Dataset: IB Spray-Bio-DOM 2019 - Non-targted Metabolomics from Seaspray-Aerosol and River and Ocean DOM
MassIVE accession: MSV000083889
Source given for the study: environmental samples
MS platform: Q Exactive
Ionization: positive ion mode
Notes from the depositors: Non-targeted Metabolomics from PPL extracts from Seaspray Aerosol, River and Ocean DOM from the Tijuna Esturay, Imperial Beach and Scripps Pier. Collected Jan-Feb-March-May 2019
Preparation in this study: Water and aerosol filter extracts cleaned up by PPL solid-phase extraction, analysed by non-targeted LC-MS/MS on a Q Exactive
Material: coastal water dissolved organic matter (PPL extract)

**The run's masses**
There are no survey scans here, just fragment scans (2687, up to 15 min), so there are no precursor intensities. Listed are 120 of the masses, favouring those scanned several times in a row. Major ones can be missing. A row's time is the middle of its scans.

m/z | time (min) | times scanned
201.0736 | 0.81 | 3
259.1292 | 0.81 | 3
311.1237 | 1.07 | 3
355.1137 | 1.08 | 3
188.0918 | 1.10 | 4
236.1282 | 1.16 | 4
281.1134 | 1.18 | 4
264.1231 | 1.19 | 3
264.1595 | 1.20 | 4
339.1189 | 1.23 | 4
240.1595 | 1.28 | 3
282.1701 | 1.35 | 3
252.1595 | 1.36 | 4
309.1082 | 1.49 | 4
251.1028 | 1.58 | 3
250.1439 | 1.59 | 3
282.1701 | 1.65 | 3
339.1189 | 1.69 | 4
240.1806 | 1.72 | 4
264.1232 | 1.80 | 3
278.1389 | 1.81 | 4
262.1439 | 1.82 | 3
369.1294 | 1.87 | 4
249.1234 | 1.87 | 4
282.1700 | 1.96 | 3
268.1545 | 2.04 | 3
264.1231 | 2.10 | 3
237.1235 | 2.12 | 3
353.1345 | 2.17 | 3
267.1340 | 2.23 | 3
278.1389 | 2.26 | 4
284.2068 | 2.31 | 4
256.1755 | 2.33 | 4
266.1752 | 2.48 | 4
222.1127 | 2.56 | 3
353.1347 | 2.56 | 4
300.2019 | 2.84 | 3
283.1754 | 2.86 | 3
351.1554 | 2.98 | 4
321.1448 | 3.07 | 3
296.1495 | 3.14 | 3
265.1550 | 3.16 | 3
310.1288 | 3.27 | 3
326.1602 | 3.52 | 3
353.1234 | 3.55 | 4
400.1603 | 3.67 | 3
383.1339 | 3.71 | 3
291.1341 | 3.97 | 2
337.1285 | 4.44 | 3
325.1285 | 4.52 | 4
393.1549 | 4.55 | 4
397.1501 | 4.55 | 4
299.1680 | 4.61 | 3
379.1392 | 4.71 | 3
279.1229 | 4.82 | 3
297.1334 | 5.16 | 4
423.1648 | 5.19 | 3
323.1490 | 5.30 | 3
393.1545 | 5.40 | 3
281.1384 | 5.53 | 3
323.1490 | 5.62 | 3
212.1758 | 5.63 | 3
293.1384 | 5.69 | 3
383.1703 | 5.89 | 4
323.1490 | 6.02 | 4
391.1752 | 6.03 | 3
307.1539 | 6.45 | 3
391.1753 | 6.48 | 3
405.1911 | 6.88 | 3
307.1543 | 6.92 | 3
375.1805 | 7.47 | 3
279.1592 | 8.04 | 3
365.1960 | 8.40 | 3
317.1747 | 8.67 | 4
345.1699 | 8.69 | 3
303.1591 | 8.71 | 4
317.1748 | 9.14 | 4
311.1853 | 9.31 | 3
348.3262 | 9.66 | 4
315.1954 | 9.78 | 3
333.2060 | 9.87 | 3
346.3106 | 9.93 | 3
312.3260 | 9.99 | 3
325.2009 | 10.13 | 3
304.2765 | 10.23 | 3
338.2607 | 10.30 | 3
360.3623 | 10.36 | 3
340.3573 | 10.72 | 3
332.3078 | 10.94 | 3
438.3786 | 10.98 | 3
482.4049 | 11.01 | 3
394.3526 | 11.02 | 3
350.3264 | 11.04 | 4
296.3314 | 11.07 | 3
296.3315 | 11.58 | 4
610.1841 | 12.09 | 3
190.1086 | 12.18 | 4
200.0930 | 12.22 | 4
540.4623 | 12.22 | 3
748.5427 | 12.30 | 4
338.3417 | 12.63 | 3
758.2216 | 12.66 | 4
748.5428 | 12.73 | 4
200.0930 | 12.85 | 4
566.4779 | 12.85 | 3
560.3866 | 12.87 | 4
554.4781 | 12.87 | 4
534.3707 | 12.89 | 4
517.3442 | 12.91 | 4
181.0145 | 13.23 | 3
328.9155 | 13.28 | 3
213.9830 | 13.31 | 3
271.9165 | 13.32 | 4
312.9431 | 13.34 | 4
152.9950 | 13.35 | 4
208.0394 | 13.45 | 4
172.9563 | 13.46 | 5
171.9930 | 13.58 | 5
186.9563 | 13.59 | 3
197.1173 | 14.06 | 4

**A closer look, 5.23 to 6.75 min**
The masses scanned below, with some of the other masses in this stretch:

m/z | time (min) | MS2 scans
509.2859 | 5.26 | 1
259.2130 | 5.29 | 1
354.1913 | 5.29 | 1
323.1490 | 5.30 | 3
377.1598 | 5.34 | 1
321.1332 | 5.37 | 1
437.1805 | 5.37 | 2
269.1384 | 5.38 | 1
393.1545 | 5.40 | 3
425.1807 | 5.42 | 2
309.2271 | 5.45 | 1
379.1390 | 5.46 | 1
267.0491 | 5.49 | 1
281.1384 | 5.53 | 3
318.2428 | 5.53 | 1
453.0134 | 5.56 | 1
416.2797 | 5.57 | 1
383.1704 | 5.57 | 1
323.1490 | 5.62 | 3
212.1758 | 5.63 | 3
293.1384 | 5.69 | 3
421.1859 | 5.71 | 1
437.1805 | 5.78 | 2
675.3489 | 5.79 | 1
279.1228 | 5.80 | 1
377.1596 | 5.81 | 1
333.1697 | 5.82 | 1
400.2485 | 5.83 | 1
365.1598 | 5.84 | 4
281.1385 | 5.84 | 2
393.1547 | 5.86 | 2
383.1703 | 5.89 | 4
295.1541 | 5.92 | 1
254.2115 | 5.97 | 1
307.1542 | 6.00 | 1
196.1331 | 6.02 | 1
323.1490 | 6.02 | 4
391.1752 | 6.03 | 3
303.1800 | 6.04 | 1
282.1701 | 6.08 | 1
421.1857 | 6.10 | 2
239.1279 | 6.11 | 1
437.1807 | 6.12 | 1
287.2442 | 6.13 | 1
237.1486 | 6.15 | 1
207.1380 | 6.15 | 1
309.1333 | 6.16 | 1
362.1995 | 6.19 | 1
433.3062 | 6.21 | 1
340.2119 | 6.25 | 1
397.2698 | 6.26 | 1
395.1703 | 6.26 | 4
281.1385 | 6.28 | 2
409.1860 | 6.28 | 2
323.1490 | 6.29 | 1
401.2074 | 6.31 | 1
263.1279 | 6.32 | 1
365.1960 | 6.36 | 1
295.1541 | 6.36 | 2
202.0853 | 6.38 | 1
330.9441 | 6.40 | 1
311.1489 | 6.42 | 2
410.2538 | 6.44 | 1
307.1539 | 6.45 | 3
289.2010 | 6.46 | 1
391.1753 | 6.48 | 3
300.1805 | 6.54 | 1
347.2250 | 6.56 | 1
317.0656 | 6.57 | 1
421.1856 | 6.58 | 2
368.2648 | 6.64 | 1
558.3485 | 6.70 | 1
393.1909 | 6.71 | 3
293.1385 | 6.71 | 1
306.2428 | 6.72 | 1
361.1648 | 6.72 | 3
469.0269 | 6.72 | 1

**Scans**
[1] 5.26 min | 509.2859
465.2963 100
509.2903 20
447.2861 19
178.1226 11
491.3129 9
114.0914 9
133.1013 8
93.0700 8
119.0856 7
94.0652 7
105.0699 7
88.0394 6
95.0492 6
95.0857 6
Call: Best ion formula, uncertain: C26H41N2O8+. Estimated probability 0.65.
Fragment ions: 509.2903: C26H41N2O8+ precursor | 465.2963: C25H41N2O6+ (loss of CO2) | 447.2861: C25H39N2O5+ (loss of CH2O3) | 178.1226: C11H16NO+ | 133.1013: C10H13+ | 119.0856: C9H11+ | 114.0914: C6H12NO+ | 105.0699: C8H9+ | 95.0857: C7H11+ | 95.0492: C6H7O+ | 94.0652: C6H8N+ | 93.0700: C7H9+ | 88.0394: C3H6NO2+

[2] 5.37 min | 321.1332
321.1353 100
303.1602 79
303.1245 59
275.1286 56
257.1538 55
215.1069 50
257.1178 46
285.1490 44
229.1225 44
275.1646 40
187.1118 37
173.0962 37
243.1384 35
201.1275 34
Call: Ion C17H21O6+, likely [M+H]+ of C17H20O6; structure open. Estimated probability 0.88.
Fragment ions: 321.1353: C17H21O6+ precursor | 275.1286: C16H19O4+ (loss of CH2O2) | 257.1178: C16H17O3+ (loss of CH2O2 + H2O) | 243.1384: C16H19O2+ (loss of CH2O4) | 229.1225: C15H17O2+ (loss of C2H4O4) | 215.1069: C14H15O2+ (loss of C3H6O4) | 201.1275: C14H17O+ (loss of C3H4O5) | 187.1118: C13H15O+ (loss of C4H6O5) | 173.0962: C12H13O+ (loss of C5H8O5)

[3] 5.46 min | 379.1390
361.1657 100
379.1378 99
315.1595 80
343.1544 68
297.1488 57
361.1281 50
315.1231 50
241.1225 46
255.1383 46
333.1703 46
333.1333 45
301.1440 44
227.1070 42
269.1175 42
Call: Composition C19H23O8+; not identified further. Estimated probability 0.98.
Fragment ions: 379.1378: C19H23O8+ precursor | 361.1281: C19H21O7+ (loss of H2O) | 333.1333: C18H21O6+ (loss of CH2O2) | 315.1231: C18H19O5+ (loss of CH2O2 + H2O) | 301.1440: C18H21O4+ (loss of CH2O4) | 269.1175: C17H17O3+ (loss of C2H6O5) | 255.1383: C17H19O2+ (loss of C2H4O6) | 241.1225: C16H17O2+ (loss of C3H6O6) | 227.1070: C15H15O2+ (loss of C4H8O6)

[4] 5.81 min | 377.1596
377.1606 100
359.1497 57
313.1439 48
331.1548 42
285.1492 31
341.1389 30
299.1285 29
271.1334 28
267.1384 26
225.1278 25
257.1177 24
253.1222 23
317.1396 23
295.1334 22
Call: Composition C20H25O7+; not identified further. Estimated probability 1.00.
Fragment ions: 377.1606: C20H25O7+ precursor | 359.1497: C20H23O6+ (loss of H2O) | 341.1389: C20H21O5+ (loss of 2 H2O) | 331.1548: C19H23O5+ (loss of CH2O2) | 317.1396: C18H21O5+ (loss of C2H4O2) | 313.1439: C19H21O4+ (loss of CH2O2 + H2O) | 299.1285: C18H19O4+ (loss of C2H6O3) | 295.1334: C19H19O3+ | 285.1492: C18H21O3+ (loss of C2H4O4) | 271.1334: C17H19O3+ (loss of C3H6O4) | 267.1384: C18H19O2+ (loss of C2H6O5) | 257.1177: C16H17O3+ (loss of C4H8O4) | 253.1222: C17H17O2+ (loss of C3H8O5) | 225.1278: C16H17O+ (loss of C4H8O6)

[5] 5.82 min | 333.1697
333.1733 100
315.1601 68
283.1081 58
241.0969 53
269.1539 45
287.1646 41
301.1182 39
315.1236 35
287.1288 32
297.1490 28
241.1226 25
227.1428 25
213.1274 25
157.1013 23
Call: Precursor loses H2O to 315.1601, CH2O2 to 287.1646, C2H6O to 287.1288, CH2O2 + H2O to 269.1539. By mass alone: 157.1013 C12H13+.

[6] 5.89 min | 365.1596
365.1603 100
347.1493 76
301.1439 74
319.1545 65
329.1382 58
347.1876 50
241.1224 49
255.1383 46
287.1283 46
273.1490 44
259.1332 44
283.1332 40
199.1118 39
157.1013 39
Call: Composition C19H25O7+; not identified further. Estimated probability 1.00.
Fragment ions: 365.1603: C19H25O7+ precursor | 347.1493: C19H23O6+ (loss of H2O) | 329.1382: C19H21O5+ (loss of 2 H2O) | 319.1545: C18H23O5+ (loss of CH2O2) | 301.1439: C18H21O4+ (loss of CH2O2 + H2O) | 287.1283: C17H19O4+ (loss of C2H6O3) | 283.1332: C18H19O3+ | 273.1490: C17H21O3+ (loss of C2H4O4) | 259.1332: C16H19O3+ (loss of C3H6O4) | 255.1383: C17H19O2+ (loss of C2H6O5) | 241.1224: C16H17O2+ (loss of C3H8O5) | 199.1118: C14H15O+ (loss of C5H10O6) | 157.1013: C12H13+

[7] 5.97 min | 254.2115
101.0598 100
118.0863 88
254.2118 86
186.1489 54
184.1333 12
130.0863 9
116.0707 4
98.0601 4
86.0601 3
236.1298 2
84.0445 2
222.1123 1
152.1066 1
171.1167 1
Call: Composition C15H28NO2+; not identified further. Estimated probability 1.00.
Fragment ions: 254.2118: C15H28NO2+ precursor | 186.1489: C10H20NO2+ (loss of C5H8) | 184.1333: C10H18NO2+ (loss of C5H10) | 130.0863: C6H12NO2+ (loss of C9H16) | 118.0863: C5H12NO2+ (loss of C10H16) | 116.0707: C5H10NO2+ (loss of C10H18) | 101.0598: C5H9O2+ (loss of C10H19N)

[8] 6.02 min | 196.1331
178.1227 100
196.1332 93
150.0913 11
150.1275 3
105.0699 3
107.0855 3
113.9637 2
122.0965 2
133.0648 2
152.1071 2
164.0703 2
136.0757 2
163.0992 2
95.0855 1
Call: Composition C11H18NO2+; not identified further. Estimated probability 1.00.
Fragment ions: 196.1332: C11H18NO2+ precursor | 178.1227: C11H16NO+ (loss of H2O) | 150.0913: C9H12NO+ (loss of C2H6O)

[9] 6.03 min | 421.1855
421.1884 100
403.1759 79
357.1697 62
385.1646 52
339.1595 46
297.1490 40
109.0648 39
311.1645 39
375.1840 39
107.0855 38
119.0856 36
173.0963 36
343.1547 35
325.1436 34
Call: Composition C22H29O8+; not identified further. Estimated probability 1.00.
Fragment ions: 421.1884: C22H29O8+ precursor | 403.1759: C22H27O7+ (loss of H2O) | 385.1646: C22H25O6+ (loss of 2 H2O) | 357.1697: C21H25O5+ (loss of CH2O2 + H2O) | 343.1547: C20H23O5+ (loss of C2H6O3) | 339.1595: C21H23O4+ | 325.1436: C20H21O4+ | 311.1645: C20H23O3+ (loss of C2H6O5) | 297.1490: C19H21O3+ (loss of C3H8O5) | 173.0963: C12H13O+ | 119.0856: C9H11+ | 109.0648: C7H9O+ | 107.0855: C8H11+

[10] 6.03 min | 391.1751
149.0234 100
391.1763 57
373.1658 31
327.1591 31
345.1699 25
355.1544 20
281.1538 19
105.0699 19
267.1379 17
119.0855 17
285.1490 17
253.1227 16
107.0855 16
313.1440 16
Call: Ion C21H27O7+, likely [M+H]+ of C21H26O7; structure open. Estimated probability 0.73.
Candidates for C21H26O7 [M+H]+, with the chance of each: Salvinorin B, COC(=O)C1CC(O)C(=O)C2C1(C)CCC1C(=O)OC(c3ccoc3)CC12C: 24% | C=C1CC23CC1(O)CCC2C12C=COC(O1)C(C)(C(=O)OC)C2C3C(=O)OC: 10% | CCOC(=O)C1CC(O)CC2C1C1CC3(OC(c4ccoc4)CC23C)C(=O)O1: 6% | other: 60%
Fragment ions: 391.1763: C21H27O7+ precursor | 373.1658: C21H25O6+ (loss of H2O) | 355.1544: C21H23O5+ (loss of 2 H2O) | 345.1699: C20H25O5+ (loss of CH2O2) | 327.1591: C20H23O4+ (loss of CH2O2 + H2O) | 313.1440: C19H21O4+ (loss of C2H6O3) | 285.1490: C18H21O3+ (loss of C3H6O4) | 281.1538: C19H21O2+ (loss of C2H6O5) | 267.1379: C18H19O2+ (loss of C3H8O5) | 253.1227: C17H17O2+ (loss of C4H10O5) | 149.0234: C8H5O3+ | 119.0855: C9H11+ | 107.0855: C8H11+ | 105.0699: C8H9+

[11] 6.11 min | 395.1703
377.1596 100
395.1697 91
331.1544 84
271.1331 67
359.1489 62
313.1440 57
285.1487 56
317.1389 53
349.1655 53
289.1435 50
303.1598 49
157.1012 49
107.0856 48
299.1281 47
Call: Ion C20H27O8+, likely [M+H]+ of C20H26O8; structure open. Estimated probability 0.87.
Fragment ions: 395.1697: C20H27O8+ precursor | 377.1596: C20H25O7+ (loss of H2O) | 359.1489: C20H23O6+ (loss of 2 H2O) | 349.1655: C19H25O6+ (loss of CH2O2) | 331.1544: C19H23O5+ (loss of CH2O2 + H2O) | 317.1389: C18H21O5+ (loss of C2H6O3) | 313.1440: C19H21O4+ | 303.1598: C18H23O4+ (loss of C2H4O4) | 299.1281: C18H19O4+ | 289.1435: C17H21O4+ (loss of C3H6O4) | 285.1487: C18H21O3+ (loss of C2H6O5) | 271.1331: C17H19O3+ (loss of C3H8O5) | 157.1012: C12H13+ | 107.0856: C8H11+

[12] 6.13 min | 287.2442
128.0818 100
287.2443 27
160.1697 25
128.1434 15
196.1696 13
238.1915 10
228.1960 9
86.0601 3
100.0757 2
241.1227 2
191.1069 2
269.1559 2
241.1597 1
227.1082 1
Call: Ion C14H31N4O2+, likely [M+H]+ of C14H30N4O2; structure open. Estimated probability 0.94.
Fragment ions: 287.2443: C14H31N4O2+ precursor | 238.1915: C13H24N3O+ | 228.1960: C13H26NO2+ (loss of CH5N3) | 196.1696: C12H22NO+ (loss of C2H9N3O) | 160.1697: C9H22NO+ (loss of C5H9N3O) | 128.1434: C8H18N+ (loss of C6H13N3O2) | 128.0818: C5H10N3O+ (loss of C9H21NO)

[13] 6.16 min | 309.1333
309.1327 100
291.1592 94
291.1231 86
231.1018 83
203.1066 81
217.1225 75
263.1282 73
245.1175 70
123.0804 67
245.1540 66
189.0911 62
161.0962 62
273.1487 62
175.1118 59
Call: Ion C16H21O6+, likely [M+H]+ of C16H20O6; structure open. Estimated probability 0.80.
Fragment ions: 309.1327: C16H21O6+ precursor | 291.1231: C16H19O5+ (loss of H2O) | 263.1282: C15H19O4+ (loss of CH2O2) | 245.1175: C15H17O3+ (loss of CH2O2 + H2O) | 231.1018: C14H15O3+ (loss of C2H6O3) | 217.1225: C14H17O2+ (loss of C2H4O4) | 203.1066: C13H15O2+ (loss of C3H6O4) | 189.0911: C12H13O2+ (loss of C4H8O4) | 175.1118: C12H15O+ (loss of C4H6O5) | 161.0962: C11H13O+ (loss of C5H8O5) | 123.0804: C8H11O+ (loss of C8H10O5)

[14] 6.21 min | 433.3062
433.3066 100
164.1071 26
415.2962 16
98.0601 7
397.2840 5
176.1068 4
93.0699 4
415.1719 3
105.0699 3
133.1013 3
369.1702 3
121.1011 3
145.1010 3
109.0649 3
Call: Composition C25H41N2O4+; not identified further. Estimated probability 1.00.
Fragment ions: 433.3066: C25H41N2O4+ precursor | 415.2962: C25H39N2O3+ (loss of H2O) | 397.2840: C25H37N2O2+ (loss of 2 H2O) | 176.1068: C11H14NO+ | 164.1071: C10H14NO+ | 133.1013: C10H13+ | 121.1011: C9H13+ | 109.0649: C7H9O+ | 105.0699: C8H9+ | 98.0601: C5H8NO+ | 93.0699: C7H9+

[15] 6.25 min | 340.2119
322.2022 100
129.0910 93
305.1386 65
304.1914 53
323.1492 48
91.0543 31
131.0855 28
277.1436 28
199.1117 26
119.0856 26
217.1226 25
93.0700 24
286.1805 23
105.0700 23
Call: Ion C18H30NO5+, likely [M+H]+ of C18H29NO5; structure open. Estimated probability 0.85.
Fragment ions: 322.2022: C18H28NO4+ (loss of H2O) | 304.1914: C18H26NO3+ (loss of 2 H2O) | 286.1805: C18H24NO2+ (loss of 3 H2O) | 277.1436: C16H21O4+ | 131.0855: C10H11+ | 129.0910: C7H13O2+ | 119.0856: C9H11+ | 105.0700: C8H9+ | 93.0700: C7H9+ | 91.0543: C7H7+

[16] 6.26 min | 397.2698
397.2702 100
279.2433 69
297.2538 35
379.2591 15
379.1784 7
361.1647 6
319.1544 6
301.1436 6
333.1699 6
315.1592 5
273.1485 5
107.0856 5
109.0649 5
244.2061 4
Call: Ion C21H37N2O5+, likely [M+H]+ of C21H36N2O5; structure open. Estimated probability 0.81.
Fragment ions: 397.2702: C21H37N2O5+ precursor | 379.2591: C21H35N2O4+ (loss of H2O) | 297.2538: C17H33N2O2+ (loss of C4H4O3) | 279.2433: C17H31N2O+ (loss of C4H6O4) | 244.2061: C17H26N+ (loss of C4H11NO5) | 109.0649: C7H9O+ | 107.0856: C8H11+

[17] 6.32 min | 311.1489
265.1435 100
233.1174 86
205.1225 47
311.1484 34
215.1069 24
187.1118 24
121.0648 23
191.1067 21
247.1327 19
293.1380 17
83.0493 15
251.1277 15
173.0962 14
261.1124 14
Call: Ion C16H23O6+, likely [M+H]+ of C16H22O6; structure open. Estimated probability 0.98.
Fragment ions: 311.1484: C16H23O6+ precursor | 293.1380: C16H21O5+ (loss of H2O) | 265.1435: C15H21O4+ (loss of CH2O2) | 261.1124: C15H17O4+ | 251.1277: C14H19O4+ (loss of C2H4O2) | 247.1327: C15H19O3+ (loss of CH2O2 + H2O) | 233.1174: C14H17O3+ (loss of C2H6O3) | 215.1069: C14H15O2+ | 205.1225: C13H17O2+ (loss of C3H6O4) | 191.1067: C12H15O2+ (loss of C4H8O4) | 187.1118: C13H15O+ (loss of C3H8O5) | 173.0962: C12H13O+ (loss of C4H10O5) | 121.0648: C8H9O+ (loss of C8H14O5) | 83.0493: C5H7O+

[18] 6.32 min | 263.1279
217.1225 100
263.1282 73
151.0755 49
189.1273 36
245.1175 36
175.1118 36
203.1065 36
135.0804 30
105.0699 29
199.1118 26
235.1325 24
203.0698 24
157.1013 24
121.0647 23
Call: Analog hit: Terrecyclic Acid | C=C1C(=O)CC2C3CCC(C(=O)O)C12CC3(C)C | [M+H]+ | delta +13.9793 | +O -H2. Likely C15H18O4, observed as [M+H]+. Treat the relationship as a lead only.
Fragment ions: 263.1282: C15H19O4+ precursor | 245.1175: C15H17O3+ (loss of H2O) | 235.1325: C14H19O3+ (loss of CO) | 217.1225: C14H17O2+ (loss of CH2O2) | 203.1065: C13H15O2+ (loss of C2H4O2) | 199.1118: C14H15O+ (loss of CH2O2 + H2O) | 189.1273: C13H17O+ (loss of C2H2O3) | 175.1118: C12H15O+ (loss of C3H4O3) | 157.1013: C12H13+ (loss of C3H6O4) | 151.0755: C9H11O2+ (loss of C6H8O2) | 135.0804: C9H11O+ (loss of C6H8O3) | 121.0647: C8H9O+ (loss of C7H10O3) | 105.0699: C8H9+ (loss of C7H10O4)

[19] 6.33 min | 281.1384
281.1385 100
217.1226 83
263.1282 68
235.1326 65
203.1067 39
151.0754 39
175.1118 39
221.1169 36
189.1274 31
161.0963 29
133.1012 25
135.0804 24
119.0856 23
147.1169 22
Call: Ion C15H21O5+, likely [M+H]+ of C15H20O5; structure open. Estimated probability 0.94.
Fragment ions: 281.1385: C15H21O5+ precursor | 263.1282: C15H19O4+ (loss of H2O) | 235.1326: C14H19O3+ (loss of CH2O2) | 221.1169: C13H17O3+ (loss of C2H4O2) | 217.1226: C14H17O2+ (loss of CH2O2 + H2O) | 203.1067: C13H15O2+ (loss of C2H6O3) | 189.1274: C13H17O+ (loss of C2H4O4) | 175.1118: C12H15O+ (loss of C3H6O4) | 161.0963: C11H13O+ (loss of C4H8O4) | 151.0754: C9H11O2+ (loss of C6H10O3) | 147.1169: C11H15+ (loss of C4H6O5) | 135.0804: C9H11O+ (loss of C6H10O4) | 133.1012: C10H13+ (loss of C5H8O5) | 119.0856: C9H11+ (loss of C6H10O5)

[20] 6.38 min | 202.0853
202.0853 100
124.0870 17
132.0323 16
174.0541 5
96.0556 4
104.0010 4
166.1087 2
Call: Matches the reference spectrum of Simazine. Formula C7H12ClN5, ion [M+H]+, structure CCNc1nc(Cl)nc(NCC)n1. Class: Triazines.
Fragment ions: 202.0853: C7H13ClN5+ precursor | 174.0541: C5H9ClN5+ (loss of C2H4) | 166.1087: C7H12N5+ (loss of HCl) | 132.0323: C4H7ClN3+ (loss of C3H6N2) | 124.0870: C6H10N3+ (loss of CH3ClN2) | 96.0556: C4H6N3+ (loss of C3H7ClN2)

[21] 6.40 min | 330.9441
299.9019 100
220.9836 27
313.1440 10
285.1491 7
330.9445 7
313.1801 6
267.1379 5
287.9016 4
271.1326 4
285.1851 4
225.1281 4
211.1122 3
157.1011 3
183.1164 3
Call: Ion C11H13Br2N2+, likely [M+H]+ of C11H12Br2N2; structure open. Estimated probability 0.98. Class: Indoles and derivatives.
Fragment ions: 330.9445: C11H13Br2N2+ precursor | 299.9019: C10H8Br2N+ (loss of CH5N) | 287.9016: C9H8Br2N+ (loss of C2H5N) | 220.9836: C10H8BrN+•

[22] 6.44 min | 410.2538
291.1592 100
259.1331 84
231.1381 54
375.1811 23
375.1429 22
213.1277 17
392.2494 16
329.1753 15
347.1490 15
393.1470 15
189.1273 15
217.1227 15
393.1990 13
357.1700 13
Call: Best ion formula, uncertain: C22H36NO6+. This spectrum alone may not be enough to confirm it. Estimated probability 0.62.
Fragment ions: 329.1753: C20H25O4+ | 291.1592: C17H23O4+ (loss of C5H13NO2) | 231.1381: C15H19O2+ (loss of C7H17NO4) | 217.1227: C14H17O2+ (loss of C8H19NO4) | 213.1277: C15H17O+ | 189.1273: C13H17O+

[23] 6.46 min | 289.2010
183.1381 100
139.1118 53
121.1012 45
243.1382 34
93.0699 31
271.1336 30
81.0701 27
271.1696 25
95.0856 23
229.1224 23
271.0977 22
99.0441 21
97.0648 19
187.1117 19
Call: Best ion formula, uncertain: C15H29O5+. Estimated probability 0.75.
Candidates for C15H28O5 [M+H]+, with the chance of each: C=CCCCCCCC(=O)OCCOCCOCCO (in silico): 12% | other: 88%
Fragment ions: 187.1117: C13H15O+ | 183.1381: C11H19O2+ (loss of C4H10O3) | 139.1118: C9H15O+ (loss of C6H14O4) | 121.1012: C9H13+ | 99.0441: C5H7O2+ (loss of C10H22O3) | 97.0648: C6H9O+ (loss of C9H20O4) | 95.0856: C7H11+ (loss of C8H18O5) | 93.0699: C7H9+ | 81.0701: C6H9+

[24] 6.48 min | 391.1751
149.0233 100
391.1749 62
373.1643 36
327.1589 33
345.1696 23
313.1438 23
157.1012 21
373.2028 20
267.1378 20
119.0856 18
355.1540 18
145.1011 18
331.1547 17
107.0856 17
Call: Ion C21H27O7+, likely [M+H]+ of C21H26O7; structure open. Estimated probability 0.79.
Candidates for C21H26O7 [M+H]+, with the chance of each: Salvinorin B, COC(=O)C1CC(O)C(=O)C2C1(C)CCC1C(=O)OC(c3ccoc3)CC12C: 18% | other: 82%
Fragment ions: 391.1749: C21H27O7+ precursor | 373.1643: C21H25O6+ (loss of H2O) | 355.1540: C21H23O5+ (loss of 2 H2O) | 345.1696: C20H25O5+ (loss of CH2O2) | 331.1547: C19H23O5+ (loss of C2H4O2) | 327.1589: C20H23O4+ (loss of CH2O2 + H2O) | 313.1438: C19H21O4+ (loss of C2H6O3) | 267.1378: C18H19O2+ (loss of C3H8O5) | 157.1012: C12H13+ | 149.0233: C8H5O3+ | 119.0856: C9H11+ | 107.0856: C8H11+

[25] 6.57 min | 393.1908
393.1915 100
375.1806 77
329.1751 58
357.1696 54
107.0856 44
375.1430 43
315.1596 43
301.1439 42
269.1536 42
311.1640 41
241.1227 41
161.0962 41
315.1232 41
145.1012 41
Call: Ion C21H29O7+, likely [M+H]+ of C21H28O7; structure open. Estimated probability 0.88. Class: Prenol lipids.
Fragment ions: 393.1915: C21H29O7+ precursor | 375.1806: C21H27O6+ (loss of H2O) | 357.1696: C21H25O5+ (loss of 2 H2O) | 329.1751: C20H25O4+ (loss of CH2O2 + H2O) | 315.1596: C19H23O4+ (loss of C2H6O3) | 315.1232: C18H19O5+ | 311.1640: C20H23O3+ | 301.1439: C18H21O4+ (loss of C3H8O3) | 269.1536: C18H21O2+ (loss of C3H8O5) | 241.1227: C16H17O2+ (loss of C5H12O5) | 161.0962: C11H13O+ | 107.0856: C8H11+

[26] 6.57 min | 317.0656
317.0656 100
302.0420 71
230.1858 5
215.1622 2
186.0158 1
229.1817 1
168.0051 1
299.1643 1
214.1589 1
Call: Composition C16H13O7+; not identified further. Estimated probability 1.00. Class: Flavonoids.
Fragment ions: 317.0656: C16H13O7+ precursor | 302.0420: C15H10O7+•

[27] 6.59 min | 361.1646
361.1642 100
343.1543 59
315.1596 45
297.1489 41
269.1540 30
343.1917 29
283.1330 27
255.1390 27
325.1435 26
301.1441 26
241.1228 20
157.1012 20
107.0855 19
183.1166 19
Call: Composition C20H25O6+; not identified further. Estimated probability 1.00.
Fragment ions: 361.1642: C20H25O6+ precursor | 343.1543: C20H23O5+ (loss of H2O) | 325.1435: C20H21O4+ (loss of 2 H2O) | 315.1596: C19H23O4+ (loss of CH2O2) | 301.1441: C18H21O4+ (loss of C2H4O2) | 297.1489: C19H21O3+ (loss of CH2O2 + H2O) | 283.1330: C18H19O3+ (loss of C2H6O3) | 269.1540: C18H21O2+ (loss of C2H4O4) | 255.1390: C17H19O2+ (loss of C3H6O4) | 241.1228: C16H17O2+ (loss of C4H8O4) | 183.1166: C14H15+ (loss of C6H10O6) | 157.1012: C12H13+ | 107.0855: C8H11+

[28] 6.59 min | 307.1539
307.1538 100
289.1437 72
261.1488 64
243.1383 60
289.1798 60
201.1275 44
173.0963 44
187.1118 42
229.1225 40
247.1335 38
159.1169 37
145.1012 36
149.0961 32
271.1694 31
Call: Composition C17H23O5+; not identified further. Estimated probability 1.00.
Fragment ions: 307.1538: C17H23O5+ precursor | 289.1437: C17H21O4+ (loss of H2O) | 261.1488: C16H21O3+ (loss of CH2O2) | 247.1335: C15H19O3+ (loss of C2H4O2) | 243.1383: C16H19O2+ (loss of CH2O2 + H2O) | 229.1225: C15H17O2+ (loss of C2H6O3) | 201.1275: C14H17O+ (loss of C3H6O4) | 187.1118: C13H15O+ (loss of C4H8O4) | 173.0963: C12H13O+ (loss of C5H10O4) | 159.1169: C12H15+ (loss of C5H8O5) | 149.0961: C10H13O+ (loss of C7H10O4)

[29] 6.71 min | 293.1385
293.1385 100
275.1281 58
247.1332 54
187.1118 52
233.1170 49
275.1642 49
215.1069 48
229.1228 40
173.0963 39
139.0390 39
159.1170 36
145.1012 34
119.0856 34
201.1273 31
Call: Composition C16H21O5+; not identified further. Estimated probability 1.00.
Fragment ions: 293.1385: C16H21O5+ precursor | 275.1281: C16H19O4+ (loss of H2O) | 247.1332: C15H19O3+ (loss of CH2O2) | 233.1170: C14H17O3+ (loss of C2H4O2) | 229.1228: C15H17O2+ (loss of CH2O2 + H2O) | 215.1069: C14H15O2+ (loss of C2H6O3) | 201.1273: C14H17O+ (loss of C2H4O4) | 187.1118: C13H15O+ (loss of C3H6O4) | 173.0963: C12H13O+ (loss of C4H8O4) | 159.1170: C12H15+ (loss of C4H6O5) | 139.0390: C7H7O3+ (loss of C9H14O2) | 119.0856: C9H11+ (loss of C7H10O5)

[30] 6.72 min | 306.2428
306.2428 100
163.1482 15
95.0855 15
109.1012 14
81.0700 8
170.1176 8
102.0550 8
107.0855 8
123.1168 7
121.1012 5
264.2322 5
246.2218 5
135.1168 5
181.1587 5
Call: Composition C19H32NO2+; not identified further. Estimated probability 0.99.
Fragment ions: 306.2428: C19H32NO2+ precursor | 264.2322: C17H30NO+ (loss of C2H2O) | 246.2218: C17H28N+ (loss of C2H4O2) | 181.1587: C12H21O+ (loss of C7H11NO) | 170.1176: C9H16NO2+ (loss of C10H16) | 163.1482: C12H19+ (loss of C7H13NO2) | 135.1168: C10H15+ (loss of C9H17NO2) | 123.1168: C9H15+ (loss of C10H17NO2) | 121.1012: C9H13+ (loss of C10H19NO2) | 109.1012: C8H13+ (loss of C11H19NO2) | 107.0855: C8H11+ (loss of C11H21NO2) | 102.0550: C4H8NO2+ | 95.0855: C7H11+ | 81.0700: C6H9+

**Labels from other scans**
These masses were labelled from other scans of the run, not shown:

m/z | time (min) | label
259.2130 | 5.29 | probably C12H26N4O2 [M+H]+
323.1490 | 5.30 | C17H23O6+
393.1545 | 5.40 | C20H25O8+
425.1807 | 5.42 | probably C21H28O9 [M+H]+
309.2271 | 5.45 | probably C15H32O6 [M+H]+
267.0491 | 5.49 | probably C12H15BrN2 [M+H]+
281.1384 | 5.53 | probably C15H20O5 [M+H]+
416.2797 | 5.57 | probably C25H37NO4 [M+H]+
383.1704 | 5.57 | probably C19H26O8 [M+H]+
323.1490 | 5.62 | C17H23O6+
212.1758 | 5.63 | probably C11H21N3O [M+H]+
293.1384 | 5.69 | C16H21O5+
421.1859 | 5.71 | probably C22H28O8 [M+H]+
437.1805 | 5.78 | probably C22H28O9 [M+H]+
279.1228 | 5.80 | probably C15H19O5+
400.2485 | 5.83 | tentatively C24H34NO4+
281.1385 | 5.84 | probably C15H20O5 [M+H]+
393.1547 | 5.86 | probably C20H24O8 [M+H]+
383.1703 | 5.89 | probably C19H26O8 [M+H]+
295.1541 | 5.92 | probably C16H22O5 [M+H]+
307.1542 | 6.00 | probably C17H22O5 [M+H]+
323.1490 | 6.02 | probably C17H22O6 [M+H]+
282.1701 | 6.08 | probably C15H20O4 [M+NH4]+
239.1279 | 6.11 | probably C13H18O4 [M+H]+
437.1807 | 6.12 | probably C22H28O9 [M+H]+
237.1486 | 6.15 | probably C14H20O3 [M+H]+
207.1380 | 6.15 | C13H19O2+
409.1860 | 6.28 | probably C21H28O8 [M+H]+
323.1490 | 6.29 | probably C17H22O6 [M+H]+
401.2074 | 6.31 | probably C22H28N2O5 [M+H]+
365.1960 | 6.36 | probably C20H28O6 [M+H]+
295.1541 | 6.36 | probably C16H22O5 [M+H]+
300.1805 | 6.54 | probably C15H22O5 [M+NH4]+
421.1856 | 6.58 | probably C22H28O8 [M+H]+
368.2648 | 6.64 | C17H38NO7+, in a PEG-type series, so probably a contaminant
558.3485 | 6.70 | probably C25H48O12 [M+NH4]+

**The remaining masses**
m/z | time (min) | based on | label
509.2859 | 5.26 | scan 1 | tentatively C26H41N2O8+
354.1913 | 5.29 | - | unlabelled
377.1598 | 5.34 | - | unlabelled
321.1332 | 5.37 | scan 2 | probably C17H20O6 [M+H]+
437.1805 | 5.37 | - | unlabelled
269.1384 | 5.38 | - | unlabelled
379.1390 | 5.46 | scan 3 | C19H23O8+
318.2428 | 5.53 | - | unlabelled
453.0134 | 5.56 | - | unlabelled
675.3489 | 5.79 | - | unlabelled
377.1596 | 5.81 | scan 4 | C20H25O7+
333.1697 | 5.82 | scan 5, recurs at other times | unlabelled (perhaps background, or a peak's tail)
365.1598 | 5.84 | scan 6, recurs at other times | C19H25O7+ (perhaps background, or a peak's tail)
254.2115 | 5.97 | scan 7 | C15H28NO2+
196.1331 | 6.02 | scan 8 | C11H18NO2+
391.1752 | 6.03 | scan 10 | probably C21H26O7 [M+H]+
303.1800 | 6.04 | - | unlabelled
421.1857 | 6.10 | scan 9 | C22H29O8+
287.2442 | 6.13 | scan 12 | probably C14H30N4O2 [M+H]+
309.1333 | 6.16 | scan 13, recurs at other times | probably C16H20O6 [M+H]+ (perhaps background, or a peak's tail)
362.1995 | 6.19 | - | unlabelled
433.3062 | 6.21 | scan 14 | C25H41N2O4+
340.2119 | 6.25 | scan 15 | probably C18H29NO5 [M+H]+
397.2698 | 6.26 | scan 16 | probably C21H36N2O5 [M+H]+
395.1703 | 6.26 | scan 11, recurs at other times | probably C20H26O8 [M+H]+ (perhaps background, or a peak's tail)
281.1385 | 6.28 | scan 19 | probably C15H20O5 [M+H]+
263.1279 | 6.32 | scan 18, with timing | probably [M+H-H2O]+ of the molecule that gives 281.1385 (C15H20O5)
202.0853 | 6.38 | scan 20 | putatively Simazine, C7H12ClN5 [M+H]+
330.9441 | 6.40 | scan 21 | probably C11H12Br2N2 [M+H]+
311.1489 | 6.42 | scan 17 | probably C16H22O6 [M+H]+
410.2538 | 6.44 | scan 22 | tentatively C22H36NO6+
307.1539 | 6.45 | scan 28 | C17H23O5+
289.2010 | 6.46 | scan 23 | tentatively C15H29O5+
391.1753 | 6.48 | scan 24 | probably C21H26O7 [M+H]+
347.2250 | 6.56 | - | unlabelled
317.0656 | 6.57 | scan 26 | C16H13O7+
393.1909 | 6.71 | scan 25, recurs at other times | probably C21H28O7 [M+H]+ (perhaps background, or a peak's tail)
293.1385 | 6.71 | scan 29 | C16H21O5+
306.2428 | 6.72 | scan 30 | C19H32NO2+
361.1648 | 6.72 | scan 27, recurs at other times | C20H25O6+ (perhaps background, or a peak's tail)
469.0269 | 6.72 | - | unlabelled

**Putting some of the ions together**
- At 6.28 min, 2 masses probably come from one molecule, C15H20O5: 281.1385 [M+H]+ and 263.1279 [M+H-H2O]+.